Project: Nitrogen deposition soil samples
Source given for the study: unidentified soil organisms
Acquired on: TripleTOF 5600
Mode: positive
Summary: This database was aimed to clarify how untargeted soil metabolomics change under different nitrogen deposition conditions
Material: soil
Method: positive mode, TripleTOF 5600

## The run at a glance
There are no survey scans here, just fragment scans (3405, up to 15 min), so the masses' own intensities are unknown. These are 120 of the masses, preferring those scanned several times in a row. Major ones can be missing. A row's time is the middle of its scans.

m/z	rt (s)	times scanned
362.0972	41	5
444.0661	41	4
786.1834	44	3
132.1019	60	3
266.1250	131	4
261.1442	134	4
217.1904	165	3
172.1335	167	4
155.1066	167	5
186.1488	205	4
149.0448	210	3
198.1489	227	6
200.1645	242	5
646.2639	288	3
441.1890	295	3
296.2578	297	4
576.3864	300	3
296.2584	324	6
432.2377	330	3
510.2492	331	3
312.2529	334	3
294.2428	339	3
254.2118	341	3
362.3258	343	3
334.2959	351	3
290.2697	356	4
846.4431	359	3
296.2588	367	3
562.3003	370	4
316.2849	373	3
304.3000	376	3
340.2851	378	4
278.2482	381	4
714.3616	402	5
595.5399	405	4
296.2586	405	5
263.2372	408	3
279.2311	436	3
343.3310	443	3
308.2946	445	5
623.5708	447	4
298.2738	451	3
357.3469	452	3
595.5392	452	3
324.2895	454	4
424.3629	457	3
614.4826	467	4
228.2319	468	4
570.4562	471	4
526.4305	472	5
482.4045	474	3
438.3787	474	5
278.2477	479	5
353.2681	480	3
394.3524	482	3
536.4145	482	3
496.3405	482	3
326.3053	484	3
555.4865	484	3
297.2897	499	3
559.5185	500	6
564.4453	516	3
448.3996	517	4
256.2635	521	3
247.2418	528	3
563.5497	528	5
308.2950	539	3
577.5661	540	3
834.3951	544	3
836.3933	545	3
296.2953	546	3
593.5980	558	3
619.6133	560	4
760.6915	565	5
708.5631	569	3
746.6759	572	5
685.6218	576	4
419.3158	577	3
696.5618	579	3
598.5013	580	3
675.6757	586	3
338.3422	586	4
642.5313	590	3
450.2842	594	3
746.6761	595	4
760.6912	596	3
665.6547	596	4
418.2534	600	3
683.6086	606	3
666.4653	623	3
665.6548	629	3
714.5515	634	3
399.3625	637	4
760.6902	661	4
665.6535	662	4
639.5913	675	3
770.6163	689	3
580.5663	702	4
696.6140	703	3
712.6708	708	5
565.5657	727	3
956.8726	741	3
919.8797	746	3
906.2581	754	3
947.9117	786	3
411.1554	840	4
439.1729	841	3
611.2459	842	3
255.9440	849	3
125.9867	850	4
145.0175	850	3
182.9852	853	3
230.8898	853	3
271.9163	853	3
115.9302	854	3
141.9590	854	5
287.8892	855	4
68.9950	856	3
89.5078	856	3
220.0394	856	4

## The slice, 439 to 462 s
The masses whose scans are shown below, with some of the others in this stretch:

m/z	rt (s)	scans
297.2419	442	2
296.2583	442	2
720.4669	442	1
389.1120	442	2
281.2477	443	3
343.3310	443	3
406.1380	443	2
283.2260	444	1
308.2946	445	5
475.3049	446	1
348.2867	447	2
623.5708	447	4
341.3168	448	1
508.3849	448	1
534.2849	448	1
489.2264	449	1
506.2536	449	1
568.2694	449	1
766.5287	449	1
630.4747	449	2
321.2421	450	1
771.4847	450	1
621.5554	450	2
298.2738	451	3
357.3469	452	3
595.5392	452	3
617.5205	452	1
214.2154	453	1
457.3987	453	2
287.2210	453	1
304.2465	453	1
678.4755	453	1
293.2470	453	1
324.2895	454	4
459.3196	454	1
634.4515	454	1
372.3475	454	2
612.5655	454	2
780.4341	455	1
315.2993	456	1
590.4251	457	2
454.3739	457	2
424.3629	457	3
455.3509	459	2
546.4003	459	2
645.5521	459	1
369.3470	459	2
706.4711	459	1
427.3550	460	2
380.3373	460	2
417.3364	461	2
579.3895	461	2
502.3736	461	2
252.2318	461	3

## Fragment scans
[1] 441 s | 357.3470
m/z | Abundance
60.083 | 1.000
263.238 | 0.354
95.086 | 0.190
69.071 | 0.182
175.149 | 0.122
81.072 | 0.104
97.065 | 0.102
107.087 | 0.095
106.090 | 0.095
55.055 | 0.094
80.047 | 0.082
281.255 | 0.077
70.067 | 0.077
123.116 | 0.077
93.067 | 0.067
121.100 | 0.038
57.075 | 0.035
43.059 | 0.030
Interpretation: By mass alone: 107.087 C8H11+, 95.086 C7H11+, 69.071 C5H9+, 55.055 C4H7+.

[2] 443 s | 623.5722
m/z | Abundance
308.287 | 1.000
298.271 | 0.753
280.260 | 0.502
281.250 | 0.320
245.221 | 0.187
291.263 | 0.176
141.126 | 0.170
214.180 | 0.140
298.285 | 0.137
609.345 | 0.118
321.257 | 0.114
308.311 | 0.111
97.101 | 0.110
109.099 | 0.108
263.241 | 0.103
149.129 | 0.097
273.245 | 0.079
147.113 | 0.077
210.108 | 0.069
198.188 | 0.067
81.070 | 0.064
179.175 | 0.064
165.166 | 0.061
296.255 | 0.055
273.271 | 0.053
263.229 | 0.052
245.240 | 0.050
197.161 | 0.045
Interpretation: By mass alone: 97.101 C7H13+, 81.070 C6H9+.

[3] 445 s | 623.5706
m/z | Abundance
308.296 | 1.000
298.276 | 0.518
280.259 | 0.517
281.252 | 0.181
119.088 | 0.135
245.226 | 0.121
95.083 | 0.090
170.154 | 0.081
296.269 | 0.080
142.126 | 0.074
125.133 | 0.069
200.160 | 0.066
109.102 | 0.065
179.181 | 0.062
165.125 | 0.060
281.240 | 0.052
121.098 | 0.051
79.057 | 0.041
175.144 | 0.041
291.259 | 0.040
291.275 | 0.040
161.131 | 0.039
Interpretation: By mass alone: 125.133 C9H17+, 109.102 C8H13+.

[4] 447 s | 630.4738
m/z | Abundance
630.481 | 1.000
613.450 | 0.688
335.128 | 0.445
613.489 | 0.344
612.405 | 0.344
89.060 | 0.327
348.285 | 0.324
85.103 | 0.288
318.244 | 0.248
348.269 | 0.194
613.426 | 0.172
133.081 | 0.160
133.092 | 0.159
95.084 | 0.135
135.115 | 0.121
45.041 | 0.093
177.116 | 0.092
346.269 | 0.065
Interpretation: Neutral losses: NH3 to 613.450. By mass alone: 89.060 C4H9O2+, 85.103 C6H13+. Commonly read as 89.060 (polyethylene glycol unit), though other structures fit.

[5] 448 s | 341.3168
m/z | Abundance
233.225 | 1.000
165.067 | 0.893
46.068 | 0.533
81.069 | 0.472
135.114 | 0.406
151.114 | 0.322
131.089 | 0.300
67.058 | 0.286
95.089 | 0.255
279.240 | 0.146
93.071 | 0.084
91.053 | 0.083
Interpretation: Tentative composition C20H41N2O2+. This ion alone may not settle the call.

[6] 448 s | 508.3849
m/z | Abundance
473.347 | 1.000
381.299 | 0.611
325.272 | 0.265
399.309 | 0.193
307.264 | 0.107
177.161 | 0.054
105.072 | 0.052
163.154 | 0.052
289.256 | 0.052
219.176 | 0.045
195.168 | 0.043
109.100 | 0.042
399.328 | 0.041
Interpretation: [M+NH4]+ of C26H50O8; a weak lead is bis(2,3-dihydroxypropyl) icosanedioate, O=C(CCCCCCCCCCCCCCCCCCC(=O)OCC(O)CO)OCC(O)CO or something close to it. Confidence 0.51. Class: Glycerolipids. A better scan would help confirm this.
Peak formulas, by exact mass: 109.100 = C8H13+ | 219.176 = C15H23O+ | 381.299 = C23H41O4+ | 399.309 = C23H43O5+ | 473.347 = C26H49O7+ (H2O + NH3 lost)
Structure candidates for C26H50O8 [M+NH4]+, most likely first: bis(2,3-dihydroxypropyl) icosanedioate, O=C(CCCCCCCCCCCCCCCCCCC(=O)OCC(O)CO)OCC(O)CO 40% | O=C(CCCCCCCCCCCCCCCCCCC(=O)OC(CO)CO)OC(CO)CO (in silico) 5% | bis(2,3-dihydroxypropyl) 2-ethyloctadecanedioate, CCC(CCCCCCCCCCCCCCCC(=O)OCC(O)CO)C(=O)OCC(O)CO 3% | other 52%

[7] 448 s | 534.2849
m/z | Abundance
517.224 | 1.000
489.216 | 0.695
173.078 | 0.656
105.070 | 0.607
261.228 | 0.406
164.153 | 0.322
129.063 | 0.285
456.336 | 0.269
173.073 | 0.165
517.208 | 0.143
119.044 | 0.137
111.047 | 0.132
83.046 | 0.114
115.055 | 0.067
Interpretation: Tentative composition C32H40NO6+. This ion alone may not settle the call.

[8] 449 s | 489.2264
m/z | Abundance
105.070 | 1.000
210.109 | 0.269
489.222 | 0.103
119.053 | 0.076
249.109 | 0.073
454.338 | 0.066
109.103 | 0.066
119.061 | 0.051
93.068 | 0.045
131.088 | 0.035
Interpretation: Ion formula C30H33O6+; adduct and structure open. This ion alone may not settle the call. Confidence 0.93.
Peak formulas, by exact mass: 105.070 = C8H9+ | 489.222 = C30H33O6+ (precursor)

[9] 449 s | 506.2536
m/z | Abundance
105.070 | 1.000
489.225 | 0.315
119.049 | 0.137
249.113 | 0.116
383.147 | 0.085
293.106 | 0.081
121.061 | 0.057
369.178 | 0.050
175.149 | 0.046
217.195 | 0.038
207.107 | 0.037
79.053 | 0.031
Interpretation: Ion C30H36NO6+, likely [M+NH4]+ of C30H32O6; structure open. Confidence 0.85.
Peak formulas, by exact mass: 105.070 = C8H9+ | 119.049 = C8H7O+ | 175.149 = C13H19+ | 249.113 = C14H17O4+ | 383.147 = C22H23O6+ | 489.225 = C30H33O6+ (NH3 lost)
Structure candidates for C30H32O6 [M+NH4]+, most likely first: Cc1ccc(C2OCC(C3OC(c4ccc(C)cc4)OC4COC(c5ccc(C)cc5)OC43)O2)cc1 11% | other 89%

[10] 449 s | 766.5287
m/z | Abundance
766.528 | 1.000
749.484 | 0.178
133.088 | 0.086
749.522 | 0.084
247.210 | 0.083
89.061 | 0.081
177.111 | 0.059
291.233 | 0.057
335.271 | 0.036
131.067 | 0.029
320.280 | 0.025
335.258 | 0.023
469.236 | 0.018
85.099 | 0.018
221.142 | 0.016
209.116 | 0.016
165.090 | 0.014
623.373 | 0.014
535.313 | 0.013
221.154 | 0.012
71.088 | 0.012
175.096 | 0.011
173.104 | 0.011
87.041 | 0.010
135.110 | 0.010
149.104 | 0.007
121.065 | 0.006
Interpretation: Tentative composition C39H76NO13+. A better scan would help confirm this.

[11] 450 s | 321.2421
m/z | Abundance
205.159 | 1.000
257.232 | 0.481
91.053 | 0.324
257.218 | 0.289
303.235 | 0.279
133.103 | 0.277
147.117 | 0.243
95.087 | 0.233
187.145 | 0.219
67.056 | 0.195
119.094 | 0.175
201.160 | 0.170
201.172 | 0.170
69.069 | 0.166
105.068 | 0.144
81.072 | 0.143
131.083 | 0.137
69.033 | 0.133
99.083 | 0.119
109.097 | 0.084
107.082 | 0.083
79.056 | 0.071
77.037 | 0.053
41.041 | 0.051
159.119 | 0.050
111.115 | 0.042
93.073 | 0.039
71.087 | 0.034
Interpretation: Ion formula C20H33O3+; adduct and structure open.

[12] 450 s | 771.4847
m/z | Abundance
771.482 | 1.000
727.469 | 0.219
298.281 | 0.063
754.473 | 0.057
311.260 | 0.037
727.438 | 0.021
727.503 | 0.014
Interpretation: Tentative composition C39H72NaO13+. This ion alone may not settle the call.

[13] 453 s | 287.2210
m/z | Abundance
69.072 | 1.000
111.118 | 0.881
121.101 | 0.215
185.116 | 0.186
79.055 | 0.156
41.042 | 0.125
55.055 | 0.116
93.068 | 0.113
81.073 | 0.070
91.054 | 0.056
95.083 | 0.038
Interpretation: Likely 2,2,4-Trimethyl-1,3-pentadienol diisobutyrate, CC(C)C(=O)OCC(C)(C)C(OC(=O)C(C)C)C(C)C (C16H30O4, [M+H]+). Confidence 0.88. Class: Carboxylic acids and derivatives.
Peak formulas, by exact mass: 55.055 = C4H7+ | 79.055 = C6H7+ | 91.054 = C7H7+ | 111.118 = C8H15+ | 121.101 = C9H13+ | 185.116 = C10H17O3+
Structure candidates for C16H30O4 [M+H]+, most likely first: 2,2,4-Trimethyl-1,3-pentadienol diisobutyrate, CC(C)C(=O)OCC(C)(C)C(OC(=O)C(C)C)C(C)C 88% | other 12%

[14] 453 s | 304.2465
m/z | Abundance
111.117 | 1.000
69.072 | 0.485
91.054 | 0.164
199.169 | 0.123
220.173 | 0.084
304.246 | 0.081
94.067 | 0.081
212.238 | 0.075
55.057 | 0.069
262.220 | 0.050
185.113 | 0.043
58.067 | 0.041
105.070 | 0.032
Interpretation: Comes out with scan 13, and together they fit one molecule, C16H30O4, as [M+H]+ there and [M+NH4]+ here. The ion is then C16H34NO4+.
Peak formulas, by exact mass: 91.054 = C7H7+ | 111.117 = C8H15+ | 199.169 = C12H23O2+ | 212.238 = C14H30N+ (C2H4O4 lost) | 304.246 = C16H34NO4+ (precursor)

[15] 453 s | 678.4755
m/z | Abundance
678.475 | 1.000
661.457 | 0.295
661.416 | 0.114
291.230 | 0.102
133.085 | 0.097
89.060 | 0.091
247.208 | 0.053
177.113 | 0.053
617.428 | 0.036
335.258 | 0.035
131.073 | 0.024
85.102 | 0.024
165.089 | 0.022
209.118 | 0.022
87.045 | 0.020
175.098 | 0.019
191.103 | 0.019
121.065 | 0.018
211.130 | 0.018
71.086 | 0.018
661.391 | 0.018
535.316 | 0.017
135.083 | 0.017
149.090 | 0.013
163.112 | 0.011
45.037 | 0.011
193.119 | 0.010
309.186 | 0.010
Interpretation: Ion C35H68NO11+, likely [M+NH4]+ of C35H64O11; structure open. Confidence 0.95.
Peak formulas, by exact mass: 71.086 = C5H11+ | 85.102 = C6H13+ | 87.045 = C4H7O2+ | 89.060 = C4H9O2+ | 121.065 = C8H9O+ | 133.085 = C6H13O3+ | 175.098 = C8H15O4+ | 177.113 = C8H17O4+ | 209.118 = C12H17O3+ | 247.208 = C17H27O+ | 291.230 = C19H31O2+ | 335.258 = C21H35O3+ | 535.316 = C26H47O11+ | 617.428 = C33H61O10+ (C2H7NO lost) | 661.457 = C35H65O11+ (NH3 lost) | 678.475 = C35H68NO11+ (precursor)
Structure candidates for C35H64O11 [M+NH4]+, most likely first: CCCCCCCCCc1ccc(OCCOCCOCCOCCOCCOCCOCCOCCOCCOCCO)cc1 49% | CCCCCCCCCc1ccccc1OCCOCCOCCOCCOCCOCCOCCOCCOCCOCCO 9% | CCC(C)CCC(CC)c1ccc(OCCOCCOCCOCCOCCOCCOCCOCCOCCOCCO)cc1 4% | CC(C)C(C)CC(C)(C)c1ccc(OCCOCCOCCOCCOCCOCCOCCOCCOCCOCCO)cc1 4% | other 34%

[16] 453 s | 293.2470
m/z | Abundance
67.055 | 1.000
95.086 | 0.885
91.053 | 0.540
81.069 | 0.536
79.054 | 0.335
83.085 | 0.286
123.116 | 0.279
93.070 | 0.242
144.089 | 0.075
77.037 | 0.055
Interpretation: Ion formula C19H33O2+; adduct and structure open. Confidence 1.00. Class: Fatty Acyls.
Peak formulas, by exact mass: 67.055 = C5H7+ | 79.054 = C6H7+ | 81.069 = C6H9+ | 83.085 = C6H11+ | 91.053 = C7H7+ | 93.070 = C7H9+ | 95.086 = C7H11+ | 123.116 = C9H15+

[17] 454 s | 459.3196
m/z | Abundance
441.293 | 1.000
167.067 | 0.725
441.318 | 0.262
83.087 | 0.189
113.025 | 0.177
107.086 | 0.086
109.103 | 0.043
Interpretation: Tentative composition C30H44NaO2+. This ion alone may not settle the call.

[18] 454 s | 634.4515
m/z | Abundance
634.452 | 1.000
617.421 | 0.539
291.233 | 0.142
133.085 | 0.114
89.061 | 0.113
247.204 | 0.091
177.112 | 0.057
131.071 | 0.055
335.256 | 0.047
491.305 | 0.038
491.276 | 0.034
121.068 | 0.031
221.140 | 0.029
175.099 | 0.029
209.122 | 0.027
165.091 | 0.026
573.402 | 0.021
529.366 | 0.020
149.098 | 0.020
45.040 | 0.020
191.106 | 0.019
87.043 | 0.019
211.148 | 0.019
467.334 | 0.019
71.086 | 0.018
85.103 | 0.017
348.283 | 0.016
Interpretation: Formula C33H60O10, ion [M+NH4]+. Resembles Nonoxynol-9 (CCCCCCCCCc1ccc(OCCOCCOCCOCCOCCOCCOCCOCCOCCO)cc1) but not peak for peak; possibly an isomer. Compound class: Benzenoids > Phenol ethers.
Peak formulas, by exact mass: 71.086 = C5H11+ | 87.043 = C4H7O2+ | 89.061 = C4H9O2+ | 131.071 = C6H11O3+ | 133.085 = C6H13O3+ | 165.091 = C10H13O2+ | 177.112 = C8H17O4+ | 191.106 = C12H15O2+ | 221.140 = C10H21O5+ | 247.204 = C17H27O+ | 291.233 = C19H31O2+ | 335.256 = C21H35O3+ | 617.421 = C33H61O10+ (NH3 lost) | 634.452 = C33H64NO10+ (precursor)

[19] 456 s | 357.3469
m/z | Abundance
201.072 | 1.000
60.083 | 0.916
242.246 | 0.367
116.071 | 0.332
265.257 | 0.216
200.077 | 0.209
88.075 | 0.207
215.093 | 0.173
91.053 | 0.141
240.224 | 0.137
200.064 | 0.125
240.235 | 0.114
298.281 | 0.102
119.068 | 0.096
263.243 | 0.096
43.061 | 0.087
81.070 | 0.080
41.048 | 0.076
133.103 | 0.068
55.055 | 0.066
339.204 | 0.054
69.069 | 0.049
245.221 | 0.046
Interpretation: By mass alone: 116.071 C5H10NO2+, 88.075 C4H10NO+, 81.070 C6H9+, 55.055 C4H7+.

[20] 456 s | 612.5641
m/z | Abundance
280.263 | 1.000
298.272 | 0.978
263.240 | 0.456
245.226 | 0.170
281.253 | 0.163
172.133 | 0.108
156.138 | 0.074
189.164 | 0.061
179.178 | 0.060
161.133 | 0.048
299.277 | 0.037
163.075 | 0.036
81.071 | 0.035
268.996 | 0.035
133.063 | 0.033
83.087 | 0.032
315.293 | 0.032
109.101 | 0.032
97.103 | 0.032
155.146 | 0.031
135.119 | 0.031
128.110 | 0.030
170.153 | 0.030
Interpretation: Tentative composition C36H74N3O4+. This ion alone may not settle the call. Confidence 0.67.
Peak formulas, by exact mass: 156.138 = C9H18NO+ | 161.133 = C12H17+ | 172.133 = C9H18NO2+ | 189.164 = C14H21+ | 245.226 = C18H29+ | 280.263 = C18H34NO+ | 298.272 = C18H36NO2+

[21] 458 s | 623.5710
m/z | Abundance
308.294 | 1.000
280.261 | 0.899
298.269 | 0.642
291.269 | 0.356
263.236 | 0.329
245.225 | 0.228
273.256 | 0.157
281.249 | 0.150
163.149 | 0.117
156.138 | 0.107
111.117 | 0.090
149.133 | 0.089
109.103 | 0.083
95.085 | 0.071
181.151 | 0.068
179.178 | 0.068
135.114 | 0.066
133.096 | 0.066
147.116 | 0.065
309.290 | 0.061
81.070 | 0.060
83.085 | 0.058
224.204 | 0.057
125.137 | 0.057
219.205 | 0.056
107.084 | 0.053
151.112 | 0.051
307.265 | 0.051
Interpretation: By mass alone: 163.149 C12H19+, 149.133 C11H17+, 133.096 C5H13N2O2+, 111.117 C8H15+, 83.085 C6H11+, 81.070 C6H9+.

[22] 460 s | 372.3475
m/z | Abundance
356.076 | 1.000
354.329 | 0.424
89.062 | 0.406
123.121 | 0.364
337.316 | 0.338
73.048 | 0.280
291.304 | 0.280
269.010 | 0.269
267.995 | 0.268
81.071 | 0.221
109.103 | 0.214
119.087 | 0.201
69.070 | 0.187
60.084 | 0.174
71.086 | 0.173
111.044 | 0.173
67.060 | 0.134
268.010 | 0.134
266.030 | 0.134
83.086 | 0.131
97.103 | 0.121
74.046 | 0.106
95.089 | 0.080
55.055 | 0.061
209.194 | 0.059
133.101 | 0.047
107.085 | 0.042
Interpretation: Tentative composition C22H46NO3+. Some main peaks are unassigned, so the spectrum may be mixed.

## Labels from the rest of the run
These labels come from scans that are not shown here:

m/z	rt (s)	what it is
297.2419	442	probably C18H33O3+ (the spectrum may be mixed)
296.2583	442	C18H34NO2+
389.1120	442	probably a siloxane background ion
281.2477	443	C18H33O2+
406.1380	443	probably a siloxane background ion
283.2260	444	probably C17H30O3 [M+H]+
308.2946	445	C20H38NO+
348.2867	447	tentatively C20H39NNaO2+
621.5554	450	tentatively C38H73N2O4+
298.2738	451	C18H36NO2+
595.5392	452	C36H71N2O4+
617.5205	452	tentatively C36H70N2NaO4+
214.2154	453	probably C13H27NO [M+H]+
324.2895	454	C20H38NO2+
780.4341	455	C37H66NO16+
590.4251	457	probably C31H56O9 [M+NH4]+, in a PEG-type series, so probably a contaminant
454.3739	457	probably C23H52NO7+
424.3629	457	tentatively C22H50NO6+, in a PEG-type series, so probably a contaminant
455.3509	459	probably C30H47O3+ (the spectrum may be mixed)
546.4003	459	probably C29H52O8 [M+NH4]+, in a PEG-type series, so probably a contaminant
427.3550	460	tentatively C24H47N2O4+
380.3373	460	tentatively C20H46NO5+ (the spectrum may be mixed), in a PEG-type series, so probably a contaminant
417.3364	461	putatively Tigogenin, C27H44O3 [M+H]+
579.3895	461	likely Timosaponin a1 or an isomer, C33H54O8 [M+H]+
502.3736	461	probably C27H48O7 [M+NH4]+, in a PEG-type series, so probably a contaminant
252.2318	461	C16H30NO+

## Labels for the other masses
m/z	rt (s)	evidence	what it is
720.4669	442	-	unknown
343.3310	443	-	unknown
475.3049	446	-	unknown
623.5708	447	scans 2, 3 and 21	unknown
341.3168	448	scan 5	tentatively C20H41N2O2+
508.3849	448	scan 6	tentatively bis(2,3-dihydroxypropyl) icosanedioate or an isomer, C26H50O8 [M+NH4]+
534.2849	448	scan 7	tentatively C32H40NO6+
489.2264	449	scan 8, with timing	probably [M+H]+ of the molecule that gives 506.2536 (C30H32O6)
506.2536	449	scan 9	probably C30H32O6 [M+NH4]+
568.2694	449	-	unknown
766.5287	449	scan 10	tentatively C39H76NO13+, in a PEG-type series, so probably a contaminant
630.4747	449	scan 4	unknown
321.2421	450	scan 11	probably C20H33O3+
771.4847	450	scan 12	tentatively C39H72NaO13+
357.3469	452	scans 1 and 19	unknown
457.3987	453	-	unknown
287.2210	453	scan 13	likely 2,2,4-Trimethyl-1,3-pentadienol diisobutyrate, C16H30O4 [M+H]+, usually a lab contaminant
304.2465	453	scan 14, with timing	probably [M+NH4]+ of the molecule that gives 287.2210 (C16H30O4), usually a lab contaminant
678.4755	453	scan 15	probably C35H64O11 [M+NH4]+, in a PEG-type series, so probably a contaminant
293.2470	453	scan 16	C19H33O2+
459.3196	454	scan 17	tentatively C30H44NaO2+
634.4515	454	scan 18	tentatively Nonoxynol-9 or an isomer, C33H60O10 [M+NH4]+, usually a lab contaminant
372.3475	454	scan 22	tentatively C22H46NO3+ (the spectrum may be mixed)
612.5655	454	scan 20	tentatively C36H74N3O4+
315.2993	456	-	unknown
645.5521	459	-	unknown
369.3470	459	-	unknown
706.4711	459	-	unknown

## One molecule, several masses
- At 449 s, 2 masses probably come from one molecule, C30H32O6: 506.2536 [M+NH4]+ and 489.2264 [M+H]+.
- At 453 s, 2 masses probably come from one molecule, likely 2,2,4-Trimethyl-1,3-pentadienol diisobutyrate (C16H30O4), usually a lab contaminant: 287.2210 [M+H]+ and 304.2465 [M+NH4]+.